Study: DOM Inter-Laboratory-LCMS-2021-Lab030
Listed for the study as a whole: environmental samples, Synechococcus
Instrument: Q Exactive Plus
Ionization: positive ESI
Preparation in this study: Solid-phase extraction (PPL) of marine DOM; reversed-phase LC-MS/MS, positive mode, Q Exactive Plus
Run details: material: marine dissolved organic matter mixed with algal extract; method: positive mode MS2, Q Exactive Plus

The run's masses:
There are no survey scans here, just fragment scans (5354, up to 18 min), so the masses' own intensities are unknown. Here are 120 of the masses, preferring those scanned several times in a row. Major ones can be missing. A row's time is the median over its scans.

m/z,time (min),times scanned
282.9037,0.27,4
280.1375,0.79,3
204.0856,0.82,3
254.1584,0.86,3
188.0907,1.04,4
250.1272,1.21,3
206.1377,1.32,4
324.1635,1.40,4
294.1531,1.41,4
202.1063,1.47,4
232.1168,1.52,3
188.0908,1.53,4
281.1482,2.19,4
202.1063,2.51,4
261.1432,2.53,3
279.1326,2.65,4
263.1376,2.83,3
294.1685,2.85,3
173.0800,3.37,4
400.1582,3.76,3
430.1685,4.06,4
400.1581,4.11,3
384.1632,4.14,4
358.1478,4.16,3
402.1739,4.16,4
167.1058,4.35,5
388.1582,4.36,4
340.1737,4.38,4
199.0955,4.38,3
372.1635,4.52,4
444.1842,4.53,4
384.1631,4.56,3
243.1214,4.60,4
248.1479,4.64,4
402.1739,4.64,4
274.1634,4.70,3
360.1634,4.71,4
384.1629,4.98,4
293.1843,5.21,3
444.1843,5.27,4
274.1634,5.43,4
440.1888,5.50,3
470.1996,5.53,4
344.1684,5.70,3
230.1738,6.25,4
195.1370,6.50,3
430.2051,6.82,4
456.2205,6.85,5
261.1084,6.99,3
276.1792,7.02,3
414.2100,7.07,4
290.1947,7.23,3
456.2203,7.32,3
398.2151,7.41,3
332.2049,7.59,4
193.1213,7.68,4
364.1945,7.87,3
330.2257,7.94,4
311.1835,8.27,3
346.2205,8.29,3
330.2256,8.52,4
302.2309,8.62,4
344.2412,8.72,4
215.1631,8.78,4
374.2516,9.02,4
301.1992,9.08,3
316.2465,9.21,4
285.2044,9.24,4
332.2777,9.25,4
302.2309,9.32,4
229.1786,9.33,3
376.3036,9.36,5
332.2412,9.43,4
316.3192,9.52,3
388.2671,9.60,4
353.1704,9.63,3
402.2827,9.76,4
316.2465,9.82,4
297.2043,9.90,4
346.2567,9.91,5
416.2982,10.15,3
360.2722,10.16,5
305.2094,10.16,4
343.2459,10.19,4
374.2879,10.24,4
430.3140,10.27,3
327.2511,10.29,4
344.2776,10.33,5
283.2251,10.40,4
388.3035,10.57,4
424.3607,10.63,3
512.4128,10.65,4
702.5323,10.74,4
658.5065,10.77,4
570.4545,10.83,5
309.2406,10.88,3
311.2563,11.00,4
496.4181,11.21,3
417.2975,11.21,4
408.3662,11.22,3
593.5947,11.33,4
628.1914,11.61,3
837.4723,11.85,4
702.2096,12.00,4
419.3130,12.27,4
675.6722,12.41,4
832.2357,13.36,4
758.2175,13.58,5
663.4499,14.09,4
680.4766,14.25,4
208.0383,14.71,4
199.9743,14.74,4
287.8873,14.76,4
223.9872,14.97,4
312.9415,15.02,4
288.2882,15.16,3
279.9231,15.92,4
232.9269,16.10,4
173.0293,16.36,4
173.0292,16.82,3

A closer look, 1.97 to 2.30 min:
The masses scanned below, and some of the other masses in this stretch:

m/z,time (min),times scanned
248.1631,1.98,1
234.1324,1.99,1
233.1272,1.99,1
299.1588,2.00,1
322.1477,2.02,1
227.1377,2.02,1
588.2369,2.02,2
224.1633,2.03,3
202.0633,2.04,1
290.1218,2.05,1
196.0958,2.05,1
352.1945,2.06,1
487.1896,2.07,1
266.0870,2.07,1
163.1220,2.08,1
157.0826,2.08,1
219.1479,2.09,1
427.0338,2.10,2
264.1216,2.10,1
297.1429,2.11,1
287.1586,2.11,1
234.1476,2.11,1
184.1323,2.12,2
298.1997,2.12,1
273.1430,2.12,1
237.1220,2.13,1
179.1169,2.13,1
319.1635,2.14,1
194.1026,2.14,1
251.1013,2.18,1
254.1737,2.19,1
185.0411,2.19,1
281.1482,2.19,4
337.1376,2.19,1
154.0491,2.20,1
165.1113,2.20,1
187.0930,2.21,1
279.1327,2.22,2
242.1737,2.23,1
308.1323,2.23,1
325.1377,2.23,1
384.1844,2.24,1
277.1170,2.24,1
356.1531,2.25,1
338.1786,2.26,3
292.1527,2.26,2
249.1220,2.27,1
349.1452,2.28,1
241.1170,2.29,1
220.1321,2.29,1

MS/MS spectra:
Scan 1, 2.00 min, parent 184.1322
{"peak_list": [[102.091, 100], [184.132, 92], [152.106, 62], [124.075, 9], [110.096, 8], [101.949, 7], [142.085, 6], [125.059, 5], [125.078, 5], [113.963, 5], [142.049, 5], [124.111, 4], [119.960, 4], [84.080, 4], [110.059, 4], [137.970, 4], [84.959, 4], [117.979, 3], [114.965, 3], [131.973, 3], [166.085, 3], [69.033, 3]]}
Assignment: Ion formula C10H18NO2+; adduct and structure open. Confidence 0.99.
Assigned peaks:
84.080 C5H10N+ (loss of C5H8O2)
102.091 C5H12NO+ (loss of C5H6O)
110.059 C6H8NO+ (loss of C4H10O)
110.096 C7H12N+ (loss of C3H6O2)
124.075 C7H10NO+ (loss of C3H8O)
124.111 C8H14N+ (loss of C2H4O2)
125.059 C7H9O2+ (loss of C3H9N)
142.085 C7H12NO2+ (loss of C3H6)
152.106 C9H14NO+ (loss of CH4O)
184.132 precursor

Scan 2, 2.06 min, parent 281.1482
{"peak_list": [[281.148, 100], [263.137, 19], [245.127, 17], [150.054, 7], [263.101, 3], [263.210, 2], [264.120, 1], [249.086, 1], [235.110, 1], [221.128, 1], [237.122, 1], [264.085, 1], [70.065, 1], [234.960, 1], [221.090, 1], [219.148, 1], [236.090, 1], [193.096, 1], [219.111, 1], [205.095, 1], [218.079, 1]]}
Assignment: Ion formula C14H21N2O4+; adduct and structure open. Confidence 0.99.
Assigned peaks:
150.054 C8H8NO2+ (loss of C6H13NO2)
221.128 C12H17N2O2+ (loss of C2H4O2)
237.122 C12H17N2O3+ (loss of C2H4O)
245.127 C14H17N2O2+ (loss of 2 H2O)
263.137 C14H19N2O3+ (loss of H2O)
281.148 precursor

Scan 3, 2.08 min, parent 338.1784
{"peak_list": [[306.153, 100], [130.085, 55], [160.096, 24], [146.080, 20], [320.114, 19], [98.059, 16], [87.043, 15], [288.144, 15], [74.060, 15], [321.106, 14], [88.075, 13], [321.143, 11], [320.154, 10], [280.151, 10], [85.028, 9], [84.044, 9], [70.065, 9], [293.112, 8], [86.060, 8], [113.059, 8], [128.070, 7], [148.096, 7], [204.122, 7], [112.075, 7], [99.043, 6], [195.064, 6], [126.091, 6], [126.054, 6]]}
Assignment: C14H28NO8+; most likely C14H27NO8 as [M+H]+. No structure assigned. Confidence 0.92. Class: Organooxygen compounds.
Assigned peaks:
70.065 C4H8N+
74.060 C3H8NO+
84.044 C4H6NO+
85.028 C4H5O2+
86.060 C4H8NO+
87.043 C4H7O2+
88.075 C4H10NO+
98.059 C5H8NO+
99.043 C5H7O2+
112.075 C6H10NO+
113.059 C6H9O2+
126.054 C6H8NO2+
126.091 C7H12NO+
128.070 C6H10NO2+
130.085 C6H12NO2+
146.080 C6H12NO3+ (loss of C8H16O5)
148.096 C6H14NO3+ (loss of C8H14O5)
160.096 C7H14NO3+ (loss of C7H14O5)
204.122 C9H18NO4+ (loss of C5H10O4)
306.153 C13H24NO7+ (loss of CH4O)

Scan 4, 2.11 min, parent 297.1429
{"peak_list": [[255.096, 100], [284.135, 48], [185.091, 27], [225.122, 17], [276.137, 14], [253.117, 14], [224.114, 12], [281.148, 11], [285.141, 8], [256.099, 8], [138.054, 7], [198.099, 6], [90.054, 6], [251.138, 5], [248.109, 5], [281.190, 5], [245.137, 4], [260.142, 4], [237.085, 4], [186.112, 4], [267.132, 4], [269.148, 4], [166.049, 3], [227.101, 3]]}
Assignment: Best ion formula, uncertain: C14H21N2O5+. Confidence 0.79.
Assigned peaks:
90.054 C3H8NO2+
138.054 C7H8NO2+ (loss of C7H13NO3)
185.091 C8H13N2O3+ (loss of C6H8O2)
224.114 C11H16N2O3+•
225.122 C11H17N2O3+ (loss of C3H4O2)
251.138 C13H19N2O3+ (loss of CH2O2)
253.117 C12H17N2O4+ (loss of C2H4O)
255.096 C11H15N2O5+ (loss of C3H6)
284.135 C13H20N2O5+•

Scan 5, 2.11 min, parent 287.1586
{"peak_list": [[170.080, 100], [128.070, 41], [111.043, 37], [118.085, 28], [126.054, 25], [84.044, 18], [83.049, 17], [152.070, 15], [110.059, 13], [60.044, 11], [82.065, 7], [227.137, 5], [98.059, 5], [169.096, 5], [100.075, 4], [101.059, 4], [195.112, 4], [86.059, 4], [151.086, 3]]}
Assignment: Ion formula C13H23N2O5+; adduct and structure open. Confidence 0.98.
Assigned peaks:
60.044 C2H6NO+
82.065 C5H8N+
83.049 C5H7O+
84.044 C4H6NO+
98.059 C5H8NO+ (loss of C8H15NO4)
100.075 C5H10NO+ (loss of C8H13NO4)
101.059 C5H9O2+ (loss of C8H14N2O3)
110.059 C6H8NO+ (loss of C7H15NO4)
111.043 C6H7O2+ (loss of C7H16N2O3)
118.085 C5H12NO2+ (loss of C8H11NO3)
126.054 C6H8NO2+ (loss of C7H15NO3)
128.070 C6H10NO2+ (loss of C7H13NO3)
152.070 C8H10NO2+ (loss of C5H13NO3)
169.096 C8H13N2O2+ (loss of C5H10O3)
170.080 C8H12NO3+ (loss of C5H11NO2)
195.112 C10H15N2O2+ (loss of C3H8O3)
227.137 C11H19N2O3+ (loss of C2H4O2)

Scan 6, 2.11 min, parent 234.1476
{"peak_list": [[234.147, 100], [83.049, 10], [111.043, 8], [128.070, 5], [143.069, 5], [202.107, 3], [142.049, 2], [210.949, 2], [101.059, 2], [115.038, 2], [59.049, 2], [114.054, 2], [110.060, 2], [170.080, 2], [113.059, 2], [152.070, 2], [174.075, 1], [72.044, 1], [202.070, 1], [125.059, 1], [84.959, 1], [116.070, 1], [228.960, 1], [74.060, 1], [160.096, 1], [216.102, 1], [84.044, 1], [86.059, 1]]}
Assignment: Ion formula C14H20NO2+; adduct and structure open. Confidence 0.99.
Assigned peaks:
59.049 C3H7O+ (loss of C11H13NO)
72.044 C3H6NO+ (loss of C11H14O)
74.060 C3H8NO+ (loss of C11H12O)
83.049 C5H7O+ (loss of C9H13NO)
84.044 C4H6NO+ (loss of C10H14O)
86.059 C4H8NO+ (loss of C10H12O)
101.059 C5H9O2+ (loss of C9H11N)
110.060 C6H8NO+ (loss of C8H12O)
111.043 C6H7O2+ (loss of C8H13N)
113.059 C6H9O2+ (loss of C8H11N)
114.054 C5H8NO2+ (loss of C9H12)
116.070 C5H10NO2+ (loss of C9H10)
125.059 C7H9O2+ (loss of C7H11N)
128.070 C6H10NO2+ (loss of C8H10)
152.070 C8H10NO2+ (loss of C6H10)
234.147 precursor

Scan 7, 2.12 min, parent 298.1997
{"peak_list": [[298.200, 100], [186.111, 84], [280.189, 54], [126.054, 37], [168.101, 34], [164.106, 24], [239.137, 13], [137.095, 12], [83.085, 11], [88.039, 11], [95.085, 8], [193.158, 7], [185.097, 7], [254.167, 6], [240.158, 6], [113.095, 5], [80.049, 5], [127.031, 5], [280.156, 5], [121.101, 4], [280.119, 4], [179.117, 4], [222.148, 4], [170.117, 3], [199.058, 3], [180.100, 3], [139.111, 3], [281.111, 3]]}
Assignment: Ion formula C16H28NO4+; adduct and structure open. Confidence 1.00.
Assigned peaks:
80.049 C5H6N+
83.085 C6H11+
88.039 C3H6NO2+
95.085 C7H11+
113.095 C7H13O+ (loss of C9H15NO3)
121.101 C9H13+ (loss of C7H15NO4)
126.054 C6H8NO2+ (loss of C10H20O2)
137.095 C9H13O+ (loss of C7H15NO3)
164.106 C10H14NO+ (loss of C6H14O3)
168.101 C9H14NO2+ (loss of C7H14O2)
170.117 C9H16NO2+ (loss of C7H12O2)
180.100 C10H14NO2+ (loss of C6H14O2)
186.111 C9H16NO3+ (loss of C7H12O)
193.158 C13H21O+ (loss of C3H7NO3)
222.148 C13H20NO2+ (loss of C3H8O2)
240.158 C13H22NO3+ (loss of C3H6O)
280.189 C16H26NO3+ (loss of H2O)
298.200 precursor

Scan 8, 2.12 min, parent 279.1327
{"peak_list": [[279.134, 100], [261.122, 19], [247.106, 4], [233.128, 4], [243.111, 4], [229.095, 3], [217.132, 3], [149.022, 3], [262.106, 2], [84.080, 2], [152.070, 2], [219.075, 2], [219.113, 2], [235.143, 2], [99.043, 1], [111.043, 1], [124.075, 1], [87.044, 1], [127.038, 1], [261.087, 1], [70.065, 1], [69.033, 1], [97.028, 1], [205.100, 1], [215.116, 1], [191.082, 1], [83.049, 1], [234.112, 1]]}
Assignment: Ion formula C14H19N2O4+; adduct and structure open. Confidence 0.91.
Assigned peaks:
69.033 C4H5O+
70.065 C4H8N+
83.049 C5H7O+ (loss of C9H12N2O3)
84.080 C5H10N+ (loss of C9H9NO4)
87.044 C4H7O2+ (loss of C10H12N2O2)
97.028 C5H5O2+ (loss of C9H14N2O2)
99.043 C5H7O2+ (loss of C9H12N2O2)
111.043 C6H7O2+ (loss of C8H12N2O2)
124.075 C7H10NO+ (loss of C7H9NO3)
127.038 C6H7O3+ (loss of C8H12N2O)
149.022 C8H5O3+ (loss of C6H14N2O)
152.070 C8H10NO2+ (loss of C6H9NO2)
215.116 C13H15N2O+ (loss of CH2O2 + H2O)
217.132 C13H17N2O+ (loss of CH2O3)
219.075 C11H11N2O3+ (loss of C3H8O)
229.095 C13H13N2O2+
234.112 C13H16NO3+ (loss of CH3NO)
235.143 C13H19N2O2+ (loss of CO2)
243.111 C14H15N2O2+ (loss of 2 H2O)
247.106 C13H15N2O3+ (loss of CH4O)
261.122 C14H17N2O3+ (loss of H2O)
262.106 C14H16NO4+ (loss of NH3)
279.134 precursor

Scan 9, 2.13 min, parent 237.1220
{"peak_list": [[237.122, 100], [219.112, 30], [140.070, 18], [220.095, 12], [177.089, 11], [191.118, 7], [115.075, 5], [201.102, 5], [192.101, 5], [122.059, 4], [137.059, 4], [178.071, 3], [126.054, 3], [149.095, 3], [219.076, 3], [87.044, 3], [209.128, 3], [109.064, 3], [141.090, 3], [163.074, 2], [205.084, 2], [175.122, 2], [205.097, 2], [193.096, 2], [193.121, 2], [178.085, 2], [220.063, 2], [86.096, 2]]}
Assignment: Ion formula C12H17N2O3+; adduct and structure open. Confidence 0.99.
Assigned peaks:
86.096 C5H12N+ (loss of C7H5NO3)
87.044 C4H7O2+ (loss of C8H10N2O)
109.064 C7H9O+ (loss of C5H8N2O2)
115.075 C6H11O2+ (loss of C6H6N2O)
122.059 C7H8NO+ (loss of C5H9NO2)
126.054 C6H8NO2+ (loss of C6H9NO)
137.059 C8H9O2+ (loss of C4H8N2O)
140.070 C7H10NO2+ (loss of C5H7NO)
141.090 C8H13O2+ (loss of C4H4N2O)
149.095 C10H13O+ (loss of C2H4N2O2)
163.074 C10H11O2+ (loss of C2H6N2O)
175.122 C11H15N2+ (loss of CH2O3)
177.089 C11H13O2+ (loss of CH4N2O)
178.085 C10H12NO2+ (loss of C2H5NO)
191.118 C11H15N2O+ (loss of CH2O2)
192.101 C11H14NO2+ (loss of CH3NO)
193.096 C10H13N2O2+ (loss of C2H4O)
201.102 C12H13N2O+ (loss of 2 H2O)
209.128 C11H17N2O2+ (loss of CO)
219.112 C12H15N2O2+ (loss of H2O)
220.095 C12H14NO3+ (loss of NH3)
237.122 precursor

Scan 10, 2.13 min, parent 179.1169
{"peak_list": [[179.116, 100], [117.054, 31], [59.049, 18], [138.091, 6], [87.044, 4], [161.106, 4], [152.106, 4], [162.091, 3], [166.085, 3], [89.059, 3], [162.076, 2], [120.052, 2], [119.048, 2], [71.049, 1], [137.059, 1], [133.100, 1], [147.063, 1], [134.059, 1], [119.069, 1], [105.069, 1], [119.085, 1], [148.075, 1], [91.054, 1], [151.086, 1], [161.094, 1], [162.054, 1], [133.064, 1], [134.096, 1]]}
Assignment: Ion formula C10H15N2O+; adduct and structure open.

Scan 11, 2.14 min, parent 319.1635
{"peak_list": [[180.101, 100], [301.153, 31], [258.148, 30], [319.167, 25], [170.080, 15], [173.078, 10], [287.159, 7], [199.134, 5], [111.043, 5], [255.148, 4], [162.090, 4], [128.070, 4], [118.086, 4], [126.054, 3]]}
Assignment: C17H23N2O4+; most likely C17H22N2O4 as [M+H]+. No structure assigned. Confidence 0.87. Class: Pyrroles.
Assigned peaks:
111.043 C6H7O2+
128.070 C6H10NO2+ (loss of C11H13NO2)
162.090 C10H12NO+ (loss of C7H11NO3)
170.080 C8H12NO3+ (loss of C9H11NO)
180.101 C10H14NO2+ (loss of C7H9NO2)
255.148 C16H19N2O+ (loss of CH2O2 + H2O)
258.148 C16H20NO2+ (loss of CH3NO2)
301.153 C17H21N2O3+ (loss of H2O)
319.167 precursor
Ranked candidates for C17H22N2O4 [M+H]+:
15% Cc1c(C(=O)O)[nH]c(C(C)(C)c2[nH]c(C(=O)O)c(C)c2C)c1C
85% not listed

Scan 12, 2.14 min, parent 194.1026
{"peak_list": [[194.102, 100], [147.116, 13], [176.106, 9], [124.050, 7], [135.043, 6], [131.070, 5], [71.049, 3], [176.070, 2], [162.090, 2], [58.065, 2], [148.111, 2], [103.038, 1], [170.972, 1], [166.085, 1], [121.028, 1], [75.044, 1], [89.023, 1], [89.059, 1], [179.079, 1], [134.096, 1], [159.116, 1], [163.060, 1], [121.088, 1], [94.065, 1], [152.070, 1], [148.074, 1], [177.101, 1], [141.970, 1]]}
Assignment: Best ion formula, uncertain: C8H12N5O+. This spectrum alone may not be enough to confirm it.

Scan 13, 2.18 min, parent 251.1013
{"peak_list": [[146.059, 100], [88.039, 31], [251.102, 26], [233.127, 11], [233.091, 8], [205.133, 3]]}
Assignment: C12H15N2O4+; most likely C12H14N2O4 as [M+H]+. No structure assigned. Confidence 0.78.
Assigned peaks:
88.039 C3H6NO2+ (loss of C9H9NO2)
146.059 C9H8NO+ (loss of C3H7NO3)
233.091 C12H13N2O3+ (loss of H2O)
251.102 precursor
Ranked candidates for C12H14N2O4 [M+H]+:
10% COC(=O)C(N)CC1(O)C(=O)Nc2ccccc21 (in silico)
90% not listed

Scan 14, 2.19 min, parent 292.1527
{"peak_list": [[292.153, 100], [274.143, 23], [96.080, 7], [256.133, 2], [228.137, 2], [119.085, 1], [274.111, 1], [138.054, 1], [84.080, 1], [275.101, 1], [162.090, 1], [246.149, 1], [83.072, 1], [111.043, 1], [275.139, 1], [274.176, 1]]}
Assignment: C16H22NO4+; most likely C16H21NO4 as [M+H]+. No structure assigned. Confidence 0.92.
Assigned peaks:
84.080 C5H10N+
96.080 C6H10N+ (loss of C10H12O4)
119.085 C9H11+ (loss of C7H11NO4)
138.054 C7H8NO2+ (loss of C9H14O2)
162.090 C10H12NO+ (loss of C6H10O3)
228.137 C15H18NO+ (loss of CH2O2 + H2O)
274.143 C16H20NO3+ (loss of H2O)
292.153 precursor
Ranked candidates for C16H21NO4 [M+H]+:
18% O=C1CC2CC3C(=O)C4(O)N5CCCC13C4(C2)C(O)CC5
12% O=C1C=C2C(O)(CCCN3CCC4=CCC(O)CC423)CO1
70% not listed

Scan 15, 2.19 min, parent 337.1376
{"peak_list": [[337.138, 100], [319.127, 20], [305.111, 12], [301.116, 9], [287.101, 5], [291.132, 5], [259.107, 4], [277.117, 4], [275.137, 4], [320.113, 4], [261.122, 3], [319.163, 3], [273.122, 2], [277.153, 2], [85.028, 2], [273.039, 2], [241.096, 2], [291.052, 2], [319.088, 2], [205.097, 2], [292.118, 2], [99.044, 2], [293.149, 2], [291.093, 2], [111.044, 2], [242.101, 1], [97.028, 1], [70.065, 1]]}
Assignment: Ion formula C16H21N2O6+; adduct and structure open. Confidence 0.99.
Assigned peaks:
70.065 C4H8N+
85.028 C4H5O2+
97.028 C5H5O2+
99.044 C5H7O2+
111.044 C6H7O2+
241.096 C14H13N2O2+
242.101 C11H16NO5+ (loss of C5H5NO)
259.107 C14H15N2O3+ (loss of C2H6O3)
261.122 C14H17N2O3+ (loss of C2H4O3)
273.122 C15H17N2O3+ (loss of CH2O2 + H2O)
275.137 C15H19N2O3+ (loss of CH2O3)
277.117 C14H17N2O4+ (loss of C2H4O2)
287.101 C15H15N2O4+
291.132 C15H19N2O4+ (loss of CH2O2)
293.149 C15H21N2O4+ (loss of CO2)
301.116 C16H17N2O4+ (loss of 2 H2O)
305.111 C15H17N2O5+ (loss of CH4O)
319.127 C16H19N2O5+ (loss of H2O)
337.138 precursor

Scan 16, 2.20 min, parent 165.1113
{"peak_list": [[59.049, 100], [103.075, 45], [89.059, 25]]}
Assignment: Likely Triethylene glycol monomethyl ether, COCCOCCOCCO (C7H16O4, [M+H]+). Confidence 0.75. Class: Organooxygen compounds.
Assigned peaks:
59.049 C3H7O+ (loss of C4H10O3)
89.059 C4H9O2+ (loss of C3H8O2)
103.075 C5H11O2+ (loss of C2H6O2)
Ranked candidates for C7H16O4 [M+H]+:
75% Triethylene glycol monomethyl ether, COCCOCCOCCO
25% not listed

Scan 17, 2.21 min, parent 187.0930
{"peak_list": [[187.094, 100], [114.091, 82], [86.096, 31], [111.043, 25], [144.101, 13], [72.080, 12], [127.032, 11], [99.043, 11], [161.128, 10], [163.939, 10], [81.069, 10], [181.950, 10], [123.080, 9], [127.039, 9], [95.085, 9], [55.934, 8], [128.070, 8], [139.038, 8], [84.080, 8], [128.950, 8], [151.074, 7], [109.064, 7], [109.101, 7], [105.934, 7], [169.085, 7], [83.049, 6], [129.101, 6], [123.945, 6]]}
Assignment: Comes out with scan 16, and together they fit one molecule, C7H16O4, as [M+H]+ there and [M+Na]+ here. Without that clue: Small ions: 129.101 C6H13N2O+, 128.070 C6H10NO2+, 127.039 C6H7O3+, 114.091 C6H12NO+, 111.043 C6H7O2+, 84.080 C5H10N+.

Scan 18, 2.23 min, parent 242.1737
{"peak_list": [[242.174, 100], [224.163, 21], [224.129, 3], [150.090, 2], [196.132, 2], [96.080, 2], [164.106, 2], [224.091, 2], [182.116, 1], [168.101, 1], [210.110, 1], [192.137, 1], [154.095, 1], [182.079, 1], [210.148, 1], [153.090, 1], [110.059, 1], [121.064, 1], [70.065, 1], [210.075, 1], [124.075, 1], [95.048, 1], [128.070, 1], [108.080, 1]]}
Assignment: Ion formula C13H24NO3+; adduct and structure open. Confidence 0.98.
Assigned peaks:
96.080 C6H10N+ (loss of C7H14O3)
164.106 C10H14NO+
168.101 C9H14NO2+ (loss of C4H10O)
182.116 C10H16NO2+ (loss of C3H8O)
192.137 C12H18NO+
196.132 C11H18NO2+ (loss of C2H6O)
224.163 C13H22NO2+ (loss of H2O)
242.174 precursor

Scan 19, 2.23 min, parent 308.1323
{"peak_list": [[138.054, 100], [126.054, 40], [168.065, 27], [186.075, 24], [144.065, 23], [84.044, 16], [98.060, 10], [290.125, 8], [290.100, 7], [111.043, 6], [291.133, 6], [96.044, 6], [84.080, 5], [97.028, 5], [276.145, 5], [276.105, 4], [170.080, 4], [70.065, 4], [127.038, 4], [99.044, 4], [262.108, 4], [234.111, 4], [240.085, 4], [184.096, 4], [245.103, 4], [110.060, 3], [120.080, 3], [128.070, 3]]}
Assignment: C12H22NO8+; most likely C12H21NO8 as [M+H]+. No structure assigned. Confidence 0.96. Class: Organooxygen compounds.
Assigned peaks:
70.065 C4H8N+
84.044 C4H6NO+
84.080 C5H10N+
96.044 C5H6NO+
97.028 C5H5O2+
98.060 C5H8NO+
99.044 C5H7O2+
111.043 C6H7O2+ (loss of C6H15NO6)
126.054 C6H8NO2+ (loss of C6H14O6)
127.038 C6H7O3+ (loss of C6H15NO5)
138.054 C7H8NO2+
144.065 C6H10NO3+ (loss of C6H12O5)
168.065 C8H10NO3+
170.080 C8H12NO3+ (loss of C4H10O5)
186.075 C8H12NO4+ (loss of C4H10O4)
Ranked candidates for C12H21NO8 [M+H]+:
47% COC1OC(CO)C(O)C(OC(C)C(=O)O)C1NC(C)=O
53% not listed

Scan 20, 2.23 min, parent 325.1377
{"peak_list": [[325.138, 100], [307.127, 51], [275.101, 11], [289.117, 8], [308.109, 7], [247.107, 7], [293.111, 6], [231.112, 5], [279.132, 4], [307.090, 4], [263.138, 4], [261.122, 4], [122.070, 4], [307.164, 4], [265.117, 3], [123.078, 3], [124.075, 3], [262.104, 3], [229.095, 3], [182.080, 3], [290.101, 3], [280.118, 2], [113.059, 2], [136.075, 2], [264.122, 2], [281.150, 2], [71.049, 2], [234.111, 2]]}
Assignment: C15H21N2O6+; most likely C15H20N2O6 as [M+H]+. No structure assigned. Confidence 0.74.
Assigned peaks:
113.059 C6H9O2+
124.075 C7H10NO+
136.075 C8H10NO+ (loss of C7H11NO5)
182.080 C9H12NO3+ (loss of C6H9NO3)
229.095 C13H13N2O2+
231.112 C13H15N2O2+ (loss of C2H6O4)
247.107 C13H15N2O3+ (loss of C2H6O3)
261.122 C14H17N2O3+ (loss of CH2O2 + H2O)
263.138 C14H19N2O3+ (loss of CH2O3)
264.122 C14H18NO4+ (loss of CH3NO2)
265.117 C13H17N2O4+ (loss of C2H4O2)
275.101 C14H15N2O4+
279.132 C14H19N2O4+ (loss of CH2O2)
289.117 C15H17N2O4+ (loss of 2 H2O)
290.101 C15H16NO5+ (loss of H2O + NH3)
293.111 C14H17N2O5+ (loss of CH4O)
307.127 C15H19N2O5+ (loss of H2O)
325.138 precursor

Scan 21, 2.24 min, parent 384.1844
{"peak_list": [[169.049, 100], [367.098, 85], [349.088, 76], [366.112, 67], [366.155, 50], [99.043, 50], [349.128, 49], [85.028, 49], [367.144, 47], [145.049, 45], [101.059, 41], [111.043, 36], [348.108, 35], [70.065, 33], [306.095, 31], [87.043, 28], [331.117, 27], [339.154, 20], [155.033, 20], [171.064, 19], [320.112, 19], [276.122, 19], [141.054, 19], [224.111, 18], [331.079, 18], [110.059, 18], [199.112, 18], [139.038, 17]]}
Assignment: Best ion formula, uncertain: C15H30NO10+. Another ion of the same compound would help confirm this.

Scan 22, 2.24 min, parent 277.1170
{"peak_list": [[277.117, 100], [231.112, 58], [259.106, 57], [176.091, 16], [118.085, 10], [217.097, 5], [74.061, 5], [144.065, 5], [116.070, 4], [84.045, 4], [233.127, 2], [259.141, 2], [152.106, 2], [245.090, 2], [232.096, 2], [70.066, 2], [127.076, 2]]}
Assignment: Ion formula C14H17N2O4+; adduct and structure open. Confidence 0.99.
Assigned peaks:
74.061 C3H8NO+
116.070 C5H10NO2+ (loss of C9H7NO2)
118.085 C5H12NO2+ (loss of C9H5NO2)
144.065 C6H10NO3+ (loss of C8H7NO)
231.112 C13H15N2O2+ (loss of CH2O2)
233.127 C13H17N2O2+ (loss of CO2)
259.106 C14H15N2O3+ (loss of H2O)
277.117 precursor

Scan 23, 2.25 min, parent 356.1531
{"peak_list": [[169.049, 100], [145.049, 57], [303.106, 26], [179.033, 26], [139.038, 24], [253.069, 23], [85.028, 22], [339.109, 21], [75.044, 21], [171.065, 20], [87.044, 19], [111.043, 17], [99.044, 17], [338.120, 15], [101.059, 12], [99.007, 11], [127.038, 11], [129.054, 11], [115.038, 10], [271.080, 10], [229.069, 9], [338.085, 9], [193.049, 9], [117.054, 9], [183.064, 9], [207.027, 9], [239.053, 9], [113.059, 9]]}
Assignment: C13H26NO10+; most likely C13H22O10 as [M+NH4]+. No structure assigned. Confidence 0.96.
Assigned peaks:
75.044 C3H7O2+
85.028 C4H5O2+
87.044 C4H7O2+
99.007 C4H3O3+
99.044 C5H7O2+
101.059 C5H9O2+
111.043 C6H7O2+
113.059 C6H9O2+
115.038 C5H7O3+
117.054 C5H9O3+
127.038 C6H7O3+
129.054 C6H9O3+
139.038 C7H7O3+
145.049 C6H9O4+
169.049 C8H9O4+
171.065 C8H11O4+
179.033 C9H7O4+
183.064 C9H11O4+
193.049 C10H9O4+
229.069 C10H13O6+
253.069 C12H13O6+
271.080 C12H15O7+
303.106 C13H19O8+ (loss of 2 H2O + NH3)

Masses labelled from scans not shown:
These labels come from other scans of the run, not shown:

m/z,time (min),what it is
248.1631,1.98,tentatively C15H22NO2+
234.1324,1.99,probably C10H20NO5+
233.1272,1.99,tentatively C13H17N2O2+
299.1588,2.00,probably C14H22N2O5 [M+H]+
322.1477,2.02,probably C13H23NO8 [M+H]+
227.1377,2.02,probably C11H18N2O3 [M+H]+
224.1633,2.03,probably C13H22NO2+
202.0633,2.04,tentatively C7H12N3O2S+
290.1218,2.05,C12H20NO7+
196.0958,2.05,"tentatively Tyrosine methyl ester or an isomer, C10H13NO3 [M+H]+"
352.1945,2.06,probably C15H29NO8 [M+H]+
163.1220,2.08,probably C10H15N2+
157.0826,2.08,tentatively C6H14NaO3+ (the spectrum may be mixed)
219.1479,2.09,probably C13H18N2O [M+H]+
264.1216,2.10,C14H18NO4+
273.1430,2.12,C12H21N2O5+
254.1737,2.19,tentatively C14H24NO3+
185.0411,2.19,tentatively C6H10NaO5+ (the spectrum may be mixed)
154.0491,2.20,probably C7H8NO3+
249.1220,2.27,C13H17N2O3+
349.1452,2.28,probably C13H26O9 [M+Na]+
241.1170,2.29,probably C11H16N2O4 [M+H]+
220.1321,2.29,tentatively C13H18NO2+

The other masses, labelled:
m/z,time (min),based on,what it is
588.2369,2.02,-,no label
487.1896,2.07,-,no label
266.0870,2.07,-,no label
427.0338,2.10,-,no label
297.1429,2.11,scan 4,tentatively C14H21N2O5+
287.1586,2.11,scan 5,C13H23N2O5+
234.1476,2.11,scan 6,C14H20NO2+
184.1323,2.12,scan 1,C10H18NO2+
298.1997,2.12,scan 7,C16H28NO4+
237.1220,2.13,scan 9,C12H17N2O3+
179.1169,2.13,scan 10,probably C10H15N2O+
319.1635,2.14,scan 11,probably C17H22N2O4 [M+H]+
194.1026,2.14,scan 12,tentatively C8H12N5O+
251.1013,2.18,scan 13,probably C12H14N2O4 [M+H]+
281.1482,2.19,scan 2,C14H21N2O4+
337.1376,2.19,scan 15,C16H21N2O6+
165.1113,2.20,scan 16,"likely Triethylene glycol monomethyl ether, C7H16O4 [M+H]+, usually a lab contaminant"
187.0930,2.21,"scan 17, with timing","probably [M+Na]+ of the molecule that gives 165.1113 (likely Triethylene glycol monomethyl ether), usually a lab contaminant"
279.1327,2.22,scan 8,C14H19N2O4+
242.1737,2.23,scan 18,C13H24NO3+
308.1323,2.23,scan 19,probably C12H21NO8 [M+H]+
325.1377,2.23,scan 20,probably C15H20N2O6 [M+H]+
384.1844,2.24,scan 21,tentatively C15H30NO10+
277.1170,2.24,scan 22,C14H17N2O4+
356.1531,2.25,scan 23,probably C13H22O10 [M+NH4]+
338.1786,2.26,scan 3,probably C14H27NO8 [M+H]+
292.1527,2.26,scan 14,probably C16H21NO4 [M+H]+

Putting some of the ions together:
- At 2.20 min, 2 masses probably come from one molecule, likely Triethylene glycol monomethyl ether (C7H16O4), usually a lab contaminant: 165.1113 [M+H]+ and 187.0930 [M+Na]+.